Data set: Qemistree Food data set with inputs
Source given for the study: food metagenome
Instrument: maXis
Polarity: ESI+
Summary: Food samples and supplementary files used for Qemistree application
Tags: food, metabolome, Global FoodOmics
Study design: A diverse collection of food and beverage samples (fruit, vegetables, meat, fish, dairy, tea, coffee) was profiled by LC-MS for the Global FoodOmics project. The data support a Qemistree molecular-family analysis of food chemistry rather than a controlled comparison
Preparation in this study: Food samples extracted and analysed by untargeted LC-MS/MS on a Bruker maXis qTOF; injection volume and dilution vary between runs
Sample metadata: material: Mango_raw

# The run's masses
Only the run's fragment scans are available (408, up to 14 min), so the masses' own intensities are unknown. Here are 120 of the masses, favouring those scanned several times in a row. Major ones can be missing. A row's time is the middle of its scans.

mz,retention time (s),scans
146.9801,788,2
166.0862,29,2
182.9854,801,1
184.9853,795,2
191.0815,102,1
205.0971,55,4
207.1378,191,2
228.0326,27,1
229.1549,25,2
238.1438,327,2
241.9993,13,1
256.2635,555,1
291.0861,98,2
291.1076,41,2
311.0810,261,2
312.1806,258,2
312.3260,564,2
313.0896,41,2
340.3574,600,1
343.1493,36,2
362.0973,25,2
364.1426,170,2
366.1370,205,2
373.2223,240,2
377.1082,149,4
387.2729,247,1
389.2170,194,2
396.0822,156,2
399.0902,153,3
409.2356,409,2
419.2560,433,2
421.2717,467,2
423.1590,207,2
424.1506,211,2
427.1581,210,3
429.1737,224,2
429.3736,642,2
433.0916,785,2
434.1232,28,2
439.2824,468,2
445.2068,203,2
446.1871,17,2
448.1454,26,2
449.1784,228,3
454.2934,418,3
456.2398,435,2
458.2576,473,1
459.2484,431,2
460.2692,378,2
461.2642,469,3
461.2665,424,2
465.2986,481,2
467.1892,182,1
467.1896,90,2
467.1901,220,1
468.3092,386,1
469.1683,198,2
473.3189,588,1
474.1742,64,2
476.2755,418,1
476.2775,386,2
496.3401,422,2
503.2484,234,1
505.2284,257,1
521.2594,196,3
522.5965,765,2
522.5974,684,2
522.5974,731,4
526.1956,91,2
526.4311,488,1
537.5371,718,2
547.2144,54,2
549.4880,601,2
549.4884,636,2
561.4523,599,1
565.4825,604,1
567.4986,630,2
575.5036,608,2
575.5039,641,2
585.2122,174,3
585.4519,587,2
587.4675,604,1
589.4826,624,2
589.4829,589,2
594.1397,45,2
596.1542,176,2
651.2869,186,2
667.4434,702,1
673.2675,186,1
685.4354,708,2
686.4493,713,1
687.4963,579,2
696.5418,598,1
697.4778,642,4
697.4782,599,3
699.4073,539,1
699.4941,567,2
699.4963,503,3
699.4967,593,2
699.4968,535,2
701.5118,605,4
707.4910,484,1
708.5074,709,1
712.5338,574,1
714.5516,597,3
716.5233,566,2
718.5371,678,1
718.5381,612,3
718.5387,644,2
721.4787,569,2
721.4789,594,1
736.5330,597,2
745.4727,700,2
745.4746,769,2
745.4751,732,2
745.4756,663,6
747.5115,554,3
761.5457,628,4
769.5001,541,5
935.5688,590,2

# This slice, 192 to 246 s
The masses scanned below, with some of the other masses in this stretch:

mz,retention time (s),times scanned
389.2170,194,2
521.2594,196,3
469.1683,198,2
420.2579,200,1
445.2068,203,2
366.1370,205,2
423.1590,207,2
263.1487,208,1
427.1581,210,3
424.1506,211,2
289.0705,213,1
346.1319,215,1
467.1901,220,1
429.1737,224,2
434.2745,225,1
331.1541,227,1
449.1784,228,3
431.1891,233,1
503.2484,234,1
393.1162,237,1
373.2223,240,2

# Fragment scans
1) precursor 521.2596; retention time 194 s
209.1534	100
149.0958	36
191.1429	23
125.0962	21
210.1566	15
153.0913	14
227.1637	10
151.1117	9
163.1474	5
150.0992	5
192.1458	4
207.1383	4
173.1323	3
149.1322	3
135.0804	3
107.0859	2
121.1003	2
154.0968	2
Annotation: Ion formula C24H41O12+; adduct and structure open. Confidence 1.00.
Peak formulas, by exact mass:
227.1637 C13H23O3+
209.1534 C13H21O2+
191.1429 C13H19O+
163.1474 C12H19+
153.0913 C9H13O2+
151.1117 C10H15O+
149.0958 C10H13O+
125.0962 C8H13O+

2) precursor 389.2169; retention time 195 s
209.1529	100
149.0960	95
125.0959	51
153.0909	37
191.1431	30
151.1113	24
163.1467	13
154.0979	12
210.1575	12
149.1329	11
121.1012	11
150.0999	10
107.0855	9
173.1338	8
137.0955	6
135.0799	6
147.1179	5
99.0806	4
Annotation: C19H33O8+; most likely C19H32O8 as [M+H]+. No structure assigned. Confidence 0.99. Likely class: Fatty Acyls.
Peak formulas, by exact mass:
209.1529 C13H21O2+ loss of C6H12O6
191.1431 C13H19O+ loss of C6H14O7
153.0909 C9H13O2+
151.1113 C10H15O+
149.1329 C11H17+
149.0960 C10H13O+
137.0955 C9H13O+
135.0799 C9H11O+
125.0959 C8H13O+
121.1012 C9H13+
107.0855 C8H11+
99.0806 C6H11O+

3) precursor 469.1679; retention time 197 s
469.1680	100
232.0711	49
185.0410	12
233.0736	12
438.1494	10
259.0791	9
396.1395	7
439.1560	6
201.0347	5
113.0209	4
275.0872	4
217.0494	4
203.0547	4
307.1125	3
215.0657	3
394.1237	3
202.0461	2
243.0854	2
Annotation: Tentatively COc1cc(C=CCO)cc(OC)c1OC(CO)COC1OC(CO)C(O)C(O)C1O or a related isomer (C20H30O11, [M+Na]+). Confidence 0.63. Likely class: Organooxygen compounds.
Peak formulas, by exact mass:
469.1680 precursor
439.1560 C19H28NaO10+ loss of CH2O
438.1494 C19H27NaO10+•
396.1395 C17H25NaO9+•
259.0791 C9H16NaO7+
243.0854 C11H15O6+
232.0711 C11H13NaO4+•
217.0494 C12H9O4+
203.0547 C8H11O6+
185.0410 C6H10NaO5+
113.0209 C3H6NaO3+

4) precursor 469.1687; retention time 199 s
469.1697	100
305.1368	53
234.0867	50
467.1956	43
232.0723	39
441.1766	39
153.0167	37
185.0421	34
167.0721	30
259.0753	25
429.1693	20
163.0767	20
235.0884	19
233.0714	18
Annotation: Ion formula C20H30NaO11+; adduct and structure open. This scan alone may not settle the call.

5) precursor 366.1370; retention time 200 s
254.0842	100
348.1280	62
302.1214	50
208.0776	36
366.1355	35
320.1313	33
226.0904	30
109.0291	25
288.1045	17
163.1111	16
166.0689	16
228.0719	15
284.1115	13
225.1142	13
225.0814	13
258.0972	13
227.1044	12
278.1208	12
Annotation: Ion formula C18H24NO5S+; adduct and structure open. Confidence 0.92.
Peak formulas, by exact mass:
366.1355 precursor
320.1313 C17H22NO3S+ loss of CH2O2
302.1214 C17H20NO2S+ loss of CH2O2 + H2O
288.1045 C16H18NO2S+ loss of C2H6O3
284.1115 C17H18NOS+
278.1208 C15H20NO2S+ loss of C3H4O3
254.0842 C12H16NO3S+ loss of C6H8O2
226.0904 C11H16NO2S+ loss of C7H8O3
225.1142 C15H15NO+•
225.0814 C11H15NO2S+•
166.0689 C9H12NS+
163.1111 C11H15O+
109.0291 C6H5O2+

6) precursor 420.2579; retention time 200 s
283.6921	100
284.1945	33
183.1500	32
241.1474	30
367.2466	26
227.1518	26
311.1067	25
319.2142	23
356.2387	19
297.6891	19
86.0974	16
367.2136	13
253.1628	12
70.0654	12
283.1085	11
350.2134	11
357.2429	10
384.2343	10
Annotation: Low-mass fragments fit 70.0654 C4H8N+. No formula scored well. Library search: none.

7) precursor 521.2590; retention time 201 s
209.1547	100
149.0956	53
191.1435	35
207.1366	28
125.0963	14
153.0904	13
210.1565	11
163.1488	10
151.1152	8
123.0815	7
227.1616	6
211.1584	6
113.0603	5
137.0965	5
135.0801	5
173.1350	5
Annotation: Ion formula C24H41O12+; adduct and structure open. This scan alone may not settle the call.

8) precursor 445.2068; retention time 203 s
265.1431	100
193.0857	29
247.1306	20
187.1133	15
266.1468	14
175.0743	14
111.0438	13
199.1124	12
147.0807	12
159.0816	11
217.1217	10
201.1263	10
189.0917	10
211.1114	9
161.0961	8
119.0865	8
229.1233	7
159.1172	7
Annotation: Level 2: C21H32O10 | [M+H]+ | CC(C=CC1(O)C2(C)COC1(C)CC(OC1OC(CO)C(O)C(O)C1O)C2)=CC(=O)O No standard was run, so an isomer is possible. Compound class: Lipids and lipid-like molecules / Prenol lipids.
Peak formulas, by exact mass:
265.1431 C15H21O4+ loss of C6H12O6
217.1217 C14H17O2+
211.1114 C15H15O+
199.1124 C14H15O+
193.0857 C11H13O3+
189.0917 C12H13O2+
175.0743 C11H11O2+
161.0961 C11H13O+
159.1172 C12H15+
147.0807 C10H11O+
119.0865 C9H11+
111.0438 C6H7O2+

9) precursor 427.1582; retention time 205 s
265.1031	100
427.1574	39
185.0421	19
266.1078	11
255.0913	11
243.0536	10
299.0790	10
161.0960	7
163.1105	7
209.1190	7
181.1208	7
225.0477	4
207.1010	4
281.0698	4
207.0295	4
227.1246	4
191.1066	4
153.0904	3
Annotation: Best ion formula, uncertain: C18H28NaO10+. This scan alone may not settle the call.

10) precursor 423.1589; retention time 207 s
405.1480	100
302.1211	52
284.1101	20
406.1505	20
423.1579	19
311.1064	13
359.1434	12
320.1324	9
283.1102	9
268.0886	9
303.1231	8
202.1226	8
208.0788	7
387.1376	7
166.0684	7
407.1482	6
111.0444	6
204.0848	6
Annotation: C20H27N2O6S+; most likely C20H26N2O6S as [M+H]+. No structure assigned. Confidence 0.88.
Peak formulas, by exact mass:
423.1579 precursor
405.1480 C20H25N2O5S+ loss of H2O
387.1376 C20H23N2O4S+ loss of 2 H2O
359.1434 C19H23N2O3S+ loss of CH2O2 + H2O
320.1324 C17H22NO3S+ loss of C3H5NO3
311.1064 C14H19N2O4S+ loss of C6H8O2
302.1211 C17H20NO2S+ loss of C3H7NO4
284.1101 C17H18NOS+ loss of C3H9NO5
283.1102 C13H19N2O3S+ loss of C7H8O3
208.0788 C11H14NOS+
204.0848 C12H14NS+
202.1226 C13H16NO+
166.0684 C9H12NS+
111.0444 C6H7O2+

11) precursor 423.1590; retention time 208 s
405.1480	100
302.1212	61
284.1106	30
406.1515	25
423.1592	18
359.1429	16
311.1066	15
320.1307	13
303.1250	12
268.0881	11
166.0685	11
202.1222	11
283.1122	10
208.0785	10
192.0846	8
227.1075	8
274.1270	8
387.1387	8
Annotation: C20H27N2O6S+; most likely C20H26N2O6S as [M+H]+. No structure assigned. Confidence 0.88.
Peak formulas, by exact mass:
423.1592 precursor
405.1480 C20H25N2O5S+ loss of H2O
387.1387 C20H23N2O4S+ loss of 2 H2O
359.1429 C19H23N2O3S+ loss of CH2O2 + H2O
320.1307 C17H22NO3S+ loss of C3H5NO3
311.1066 C14H19N2O4S+ loss of C6H8O2
302.1212 C17H20NO2S+ loss of C3H7NO4
284.1106 C17H18NOS+ loss of C3H9NO5
283.1122 C13H19N2O3S+ loss of C7H8O3
274.1270 C16H20NOS+ loss of C4H7NO5
268.0881 C12H16N2O3S+•
227.1075 C15H15O2+ loss of C5H12N2O4S
208.0785 C11H14NOS+
202.1222 C13H16NO+
192.0846 C11H14NS+
166.0685 C9H12NS+

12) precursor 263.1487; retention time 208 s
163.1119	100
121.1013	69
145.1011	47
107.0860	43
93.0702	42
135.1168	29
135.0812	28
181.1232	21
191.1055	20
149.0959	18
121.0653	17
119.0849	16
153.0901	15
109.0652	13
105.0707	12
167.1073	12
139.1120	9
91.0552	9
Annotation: Tentative formulas, best first: C12H23O6+ 0.73. Top candidate: [M+H]+ of C12H22O6. If C12H23O6+: fragments: 181.1232 C11H17O2+, 167.1073 C10H15O2+, 163.1119 C11H15O+, 153.0901 C9H13O2+, 149.0959 C10H13O+, 145.1011 C11H13+, 139.1120 C9H15O+, 135.1168 C10H15+, 135.0812 C9H11O+, 121.1013 C9H13+, 121.0653 C8H9O+, 119.0849 C9H11+, 109.0652 C7H9O+, 107.0860 C8H11+, 105.0707 C8H9+, 93.0702 C7H9+, 91.0552 C7H7+. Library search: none.

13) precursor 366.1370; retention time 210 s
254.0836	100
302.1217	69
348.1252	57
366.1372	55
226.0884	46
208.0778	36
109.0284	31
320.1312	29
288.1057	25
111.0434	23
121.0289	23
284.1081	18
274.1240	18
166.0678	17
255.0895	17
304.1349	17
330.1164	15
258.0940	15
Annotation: C18H24NO5S+; most likely C18H23NO5S as [M+H]+. No structure assigned. Confidence 0.80.
Peak formulas, by exact mass:
366.1372 precursor
348.1252 C18H22NO4S+ loss of H2O
330.1164 C18H20NO3S+ loss of 2 H2O
320.1312 C17H22NO3S+ loss of CH2O2
302.1217 C17H20NO2S+ loss of CH2O2 + H2O
288.1057 C16H18NO2S+ loss of C2H6O3
284.1081 C14H20O4S+•
258.0940 C15H16NOS+ loss of C3H8O4
254.0836 C12H16NO3S+ loss of C6H8O2
166.0678 C9H12NS+
121.0289 C7H5O2+
111.0434 C6H7O2+
109.0284 C6H5O2+

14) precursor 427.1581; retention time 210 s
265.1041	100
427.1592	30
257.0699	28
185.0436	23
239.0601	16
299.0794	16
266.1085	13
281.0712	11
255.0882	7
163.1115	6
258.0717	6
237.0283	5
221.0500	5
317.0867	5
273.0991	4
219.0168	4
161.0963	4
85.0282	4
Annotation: C18H28NaO10+; most likely C18H28O10 as [M+Na]+. No structure assigned. Confidence 0.73.
Peak formulas, by exact mass:
427.1592 precursor
317.0867 C13H17O9+ loss of C5H11NaO
265.1041 C12H18NaO5+ loss of C6H10O5
185.0436 C8H9O5+
163.1115 C11H15O+

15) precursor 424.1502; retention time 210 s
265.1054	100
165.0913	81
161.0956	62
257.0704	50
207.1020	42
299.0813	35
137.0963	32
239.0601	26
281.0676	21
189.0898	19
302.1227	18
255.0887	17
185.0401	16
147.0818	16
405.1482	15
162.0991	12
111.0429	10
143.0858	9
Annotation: Low-mass fragments fit 165.0913 C10H13O2+, 143.0858 C11H11+, 137.0963 C9H13O+. No formula scored well. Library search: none.

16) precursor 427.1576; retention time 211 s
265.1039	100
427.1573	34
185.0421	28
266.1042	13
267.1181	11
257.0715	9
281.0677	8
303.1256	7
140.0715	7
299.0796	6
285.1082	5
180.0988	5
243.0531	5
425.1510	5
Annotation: C18H28NaO10+; most likely C18H28O10 as [M+Na]+. No structure assigned. This scan alone may not settle the call. Confidence 0.70.
Peak formulas, by exact mass:
265.1039 C12H18NaO5+ loss of C6H10O5
185.0421 C6H10NaO5+

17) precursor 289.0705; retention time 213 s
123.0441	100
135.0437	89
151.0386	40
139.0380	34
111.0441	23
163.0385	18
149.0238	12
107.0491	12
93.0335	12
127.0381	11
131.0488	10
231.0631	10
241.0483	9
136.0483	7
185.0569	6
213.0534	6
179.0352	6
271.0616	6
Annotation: C15H13O6+; most likely C15H12O6 as [M+H]+. No structure assigned. Confidence 0.94.
Candidates for C15H12O6 [M+H]+, with the chance of each:
2-(3,4-dihydroxyphenyl)-2H-chromene-3,5,7-triol, OC1=Cc2c(O)cc(O)cc2OC1c1ccc(O)c(O)c1 (12%)
Oc1ccc2c(c1)OC1c3c(O)cc(O)cc3OC2C1O (6%)
2-(2,6-dihydroxyphenyl)-5,7-dihydroxy-4H-chromen-3-one, O=C1Cc2c(O)cc(O)cc2OC1c1c(O)cccc1O (5%)
none of these (77%)
Peak formulas, by exact mass:
163.0385 C9H7O3+ loss of C6H6O3
151.0386 C8H7O3+ loss of C7H6O3
149.0238 C8H5O3+ loss of C7H8O3
139.0380 C7H7O3+ loss of C8H6O3
135.0437 C8H7O2+ loss of C7H6O4
131.0488 C9H7O+ loss of C6H6O5
127.0381 C6H7O3+ loss of C9H6O3
123.0441 C7H7O2+ loss of C8H6O4
111.0441 C6H7O2+ loss of C9H6O4
107.0491 C7H7O+ loss of C8H6O5
93.0335 C6H5O+ loss of C9H8O5

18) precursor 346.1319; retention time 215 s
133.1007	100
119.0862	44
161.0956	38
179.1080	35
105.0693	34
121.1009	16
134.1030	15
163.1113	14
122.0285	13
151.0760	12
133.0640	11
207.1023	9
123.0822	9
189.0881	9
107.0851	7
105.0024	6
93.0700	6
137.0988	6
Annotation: Best ion formula, uncertain: C15H24NO6S+. Confidence 0.57.
Peak formulas, by exact mass:
207.1023 C12H15O3+ loss of C3H9NO3S
163.1113 C11H15O+ loss of C4H9NO5S
161.0956 C11H13O+ loss of C4H11NO5S
151.0760 C9H11O2+ loss of C6H13NO4S
133.1007 C10H13+
133.0640 C9H9O+
121.1009 C9H13+
119.0862 C9H11+
107.0851 C8H11+
105.0693 C8H9+
93.0700 C7H9+

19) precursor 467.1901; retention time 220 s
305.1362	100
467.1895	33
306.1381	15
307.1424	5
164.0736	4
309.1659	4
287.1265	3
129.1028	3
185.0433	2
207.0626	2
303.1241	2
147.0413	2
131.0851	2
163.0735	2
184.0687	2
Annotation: C21H32NaO10+; most likely C21H32O10 as [M+Na]+. No structure assigned. Confidence 0.97.
Peak formulas, by exact mass:
467.1895 precursor
305.1362 C15H22NaO5+ loss of C6H10O5

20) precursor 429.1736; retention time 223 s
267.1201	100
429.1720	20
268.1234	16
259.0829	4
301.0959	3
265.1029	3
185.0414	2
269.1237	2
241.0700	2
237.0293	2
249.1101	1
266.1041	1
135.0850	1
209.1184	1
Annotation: C18H30NaO10+; most likely C18H30O10 as [M+Na]+. No structure assigned. This scan alone may not settle the call. Confidence 0.87.
Peak formulas, by exact mass:
429.1720 precursor
267.1201 C12H20NaO5+ loss of C6H10O5

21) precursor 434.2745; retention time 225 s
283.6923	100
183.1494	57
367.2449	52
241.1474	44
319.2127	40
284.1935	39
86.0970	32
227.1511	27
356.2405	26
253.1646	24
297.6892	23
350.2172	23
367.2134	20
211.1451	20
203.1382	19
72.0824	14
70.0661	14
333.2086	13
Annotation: Low-mass fragments fit 86.0970 C5H12N+. No formula scored well. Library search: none.

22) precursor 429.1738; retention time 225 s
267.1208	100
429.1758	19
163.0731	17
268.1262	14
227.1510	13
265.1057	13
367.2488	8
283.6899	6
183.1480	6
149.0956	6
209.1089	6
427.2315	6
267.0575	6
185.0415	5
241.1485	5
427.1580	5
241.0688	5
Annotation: C18H30NaO10+; most likely C18H30O10 as [M+Na]+. No structure assigned. This scan alone may not settle the call. Confidence 0.84.
Peak formulas, by exact mass:
429.1758 precursor
267.1208 C12H20NaO5+ loss of C6H10O5
241.0688 C9H14NaO6+ loss of C9H16O4
185.0415 C6H10NaO5+
163.0731 C8H12NaO2+
149.0956 C10H13O+

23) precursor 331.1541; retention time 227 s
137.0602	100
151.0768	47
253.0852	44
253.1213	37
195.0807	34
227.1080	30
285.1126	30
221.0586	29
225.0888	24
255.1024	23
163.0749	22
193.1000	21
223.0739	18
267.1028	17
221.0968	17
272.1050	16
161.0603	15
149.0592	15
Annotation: C19H23O5+; most likely C19H22O5 as [M+H]+. No structure assigned. Confidence 0.98.
Peak formulas, by exact mass:
285.1126 C17H17O4+ loss of C2H6O
272.1050 C16H16O4+•
255.1024 C16H15O3+ loss of C3H8O2
253.1213 C17H17O2+ loss of C2H6O3
253.0852 C16H13O3+
221.0968 C16H13O+
195.0807 C14H11O+ loss of C5H12O4
163.0749 C10H11O2+ loss of C9H12O3
161.0603 C10H9O2+ loss of C9H14O3
149.0592 C9H9O2+ loss of C10H14O3
137.0602 C8H9O2+ loss of C11H14O3

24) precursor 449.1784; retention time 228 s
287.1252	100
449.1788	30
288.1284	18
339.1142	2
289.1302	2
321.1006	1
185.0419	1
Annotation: C21H30NaO9+; most likely C21H30O9 as [M+Na]+. No structure assigned. Confidence 0.93.
Peak formulas, by exact mass:
449.1788 precursor
287.1252 C15H20NaO4+ loss of C6H10O5

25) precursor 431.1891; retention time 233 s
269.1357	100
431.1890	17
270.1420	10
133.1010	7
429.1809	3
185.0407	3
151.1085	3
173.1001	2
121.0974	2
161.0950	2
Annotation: Best ion formula, uncertain: C18H32NaO10+. Confidence 0.82.
Peak formulas, by exact mass:
431.1890 precursor
269.1357 C12H22NaO5+ loss of C6H10O5
133.1010 C10H13+

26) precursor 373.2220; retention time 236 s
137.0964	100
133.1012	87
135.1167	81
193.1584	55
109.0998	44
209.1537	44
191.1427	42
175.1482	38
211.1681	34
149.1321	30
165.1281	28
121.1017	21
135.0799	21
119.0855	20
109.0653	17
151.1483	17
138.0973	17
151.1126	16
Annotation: C19H33O7+; most likely C19H32O7 as [M+H]+. No structure assigned. Confidence 0.93. Likely class: Fatty Acyls.
Candidates for C19H32O7 [M+H]+, with the chance of each:
CC1=CC(=O)CC(C)(C)C1CCC(C)OC1OC(CO)C(O)C(O)C1O (12%)
none of these (88%)
Peak formulas, by exact mass:
209.1537 C13H21O2+ loss of C6H12O5
193.1584 C13H21O+ loss of C6H12O6
191.1427 C13H19O+ loss of C6H14O6
175.1482 C13H19+ loss of C6H14O7
165.1281 C11H17O+
151.1483 C11H19+
151.1126 C10H15O+
149.1321 C11H17+
137.0964 C9H13O+
135.1167 C10H15+
135.0799 C9H11O+
133.1012 C10H13+
121.1017 C9H13+
119.0855 C9H11+
109.0653 C7H9O+

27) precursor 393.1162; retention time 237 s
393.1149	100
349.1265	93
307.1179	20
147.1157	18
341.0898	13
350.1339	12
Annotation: C17H22NaO9+; most likely C17H22O9 as [M+Na]+. No structure assigned. Confidence 0.98.
Candidates for C17H22O9 [M+Na]+, with the chance of each:
O=C(O)CC(=O)OCC1OC(OCCc2ccccc2)C(O)C(O)C1O (in silico) (16%)
none of these (84%)
Peak formulas, by exact mass:
393.1149 precursor
349.1265 C16H22NaO7+ loss of CO2
307.1179 C16H19O6+ loss of CH3NaO3

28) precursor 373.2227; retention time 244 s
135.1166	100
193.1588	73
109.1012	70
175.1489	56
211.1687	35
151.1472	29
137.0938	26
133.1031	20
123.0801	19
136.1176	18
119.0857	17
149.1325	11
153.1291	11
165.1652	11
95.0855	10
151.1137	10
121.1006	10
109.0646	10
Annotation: C19H33O7+; most likely C19H32O7 as [M+H]+. No structure assigned. Confidence 0.97. Likely class: Fatty Acyls.
Candidates for C19H32O7 [M+H]+, with the chance of each:
CC1=CC(=O)CC(C)(C)C1CCC(C)OC1OC(CO)C(O)C(O)C1O (12%)
none of these (88%)
Peak formulas, by exact mass:
211.1687 C13H23O2+ loss of C6H10O5
193.1588 C13H21O+ loss of C6H12O6
175.1489 C13H19+ loss of C6H14O7
151.1472 C11H19+
149.1325 C11H17+
135.1166 C10H15+
123.0801 C8H11O+
121.1006 C9H13+
119.0857 C9H11+
109.1012 C8H13+
109.0646 C7H9O+
95.0855 C7H11+

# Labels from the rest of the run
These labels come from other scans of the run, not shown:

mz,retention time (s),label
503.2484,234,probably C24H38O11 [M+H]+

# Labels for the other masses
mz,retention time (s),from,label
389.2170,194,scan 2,probably C19H32O8 [M+H]+
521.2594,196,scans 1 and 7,C24H41O12+
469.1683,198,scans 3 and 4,"tentatively COc1cc(C=CCO)cc(OC)c1OC(CO)COC1OC(CO)C(O)C(O)C1O or an isomer, C20H30O11 [M+Na]+"
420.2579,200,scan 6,unassigned
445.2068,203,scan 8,"putatively CC(C=CC1(O)C2(C)COC1(C)CC(OC1OC(CO)C(O)C(O)C1O)C2)=CC(=O)O or an isomer, C21H32O10 [M+H]+"
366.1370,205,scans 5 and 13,probably C18H23NO5S [M+H]+
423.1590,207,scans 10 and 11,probably C20H26N2O6S [M+H]+
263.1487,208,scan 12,unassigned
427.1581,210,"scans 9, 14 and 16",probably C18H28O10 [M+Na]+
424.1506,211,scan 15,unassigned
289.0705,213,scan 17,probably C15H12O6 [M+H]+
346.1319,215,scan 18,tentatively C15H24NO6S+
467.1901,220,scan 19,probably C21H32O10 [M+Na]+
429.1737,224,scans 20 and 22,probably C18H30O10 [M+Na]+
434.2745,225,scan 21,unassigned
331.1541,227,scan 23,probably C19H22O5 [M+H]+
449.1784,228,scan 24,probably C21H30O9 [M+Na]+
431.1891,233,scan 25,tentatively C18H32NaO10+
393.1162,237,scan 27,probably C17H22O9 [M+Na]+
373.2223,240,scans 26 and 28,probably C19H32O7 [M+H]+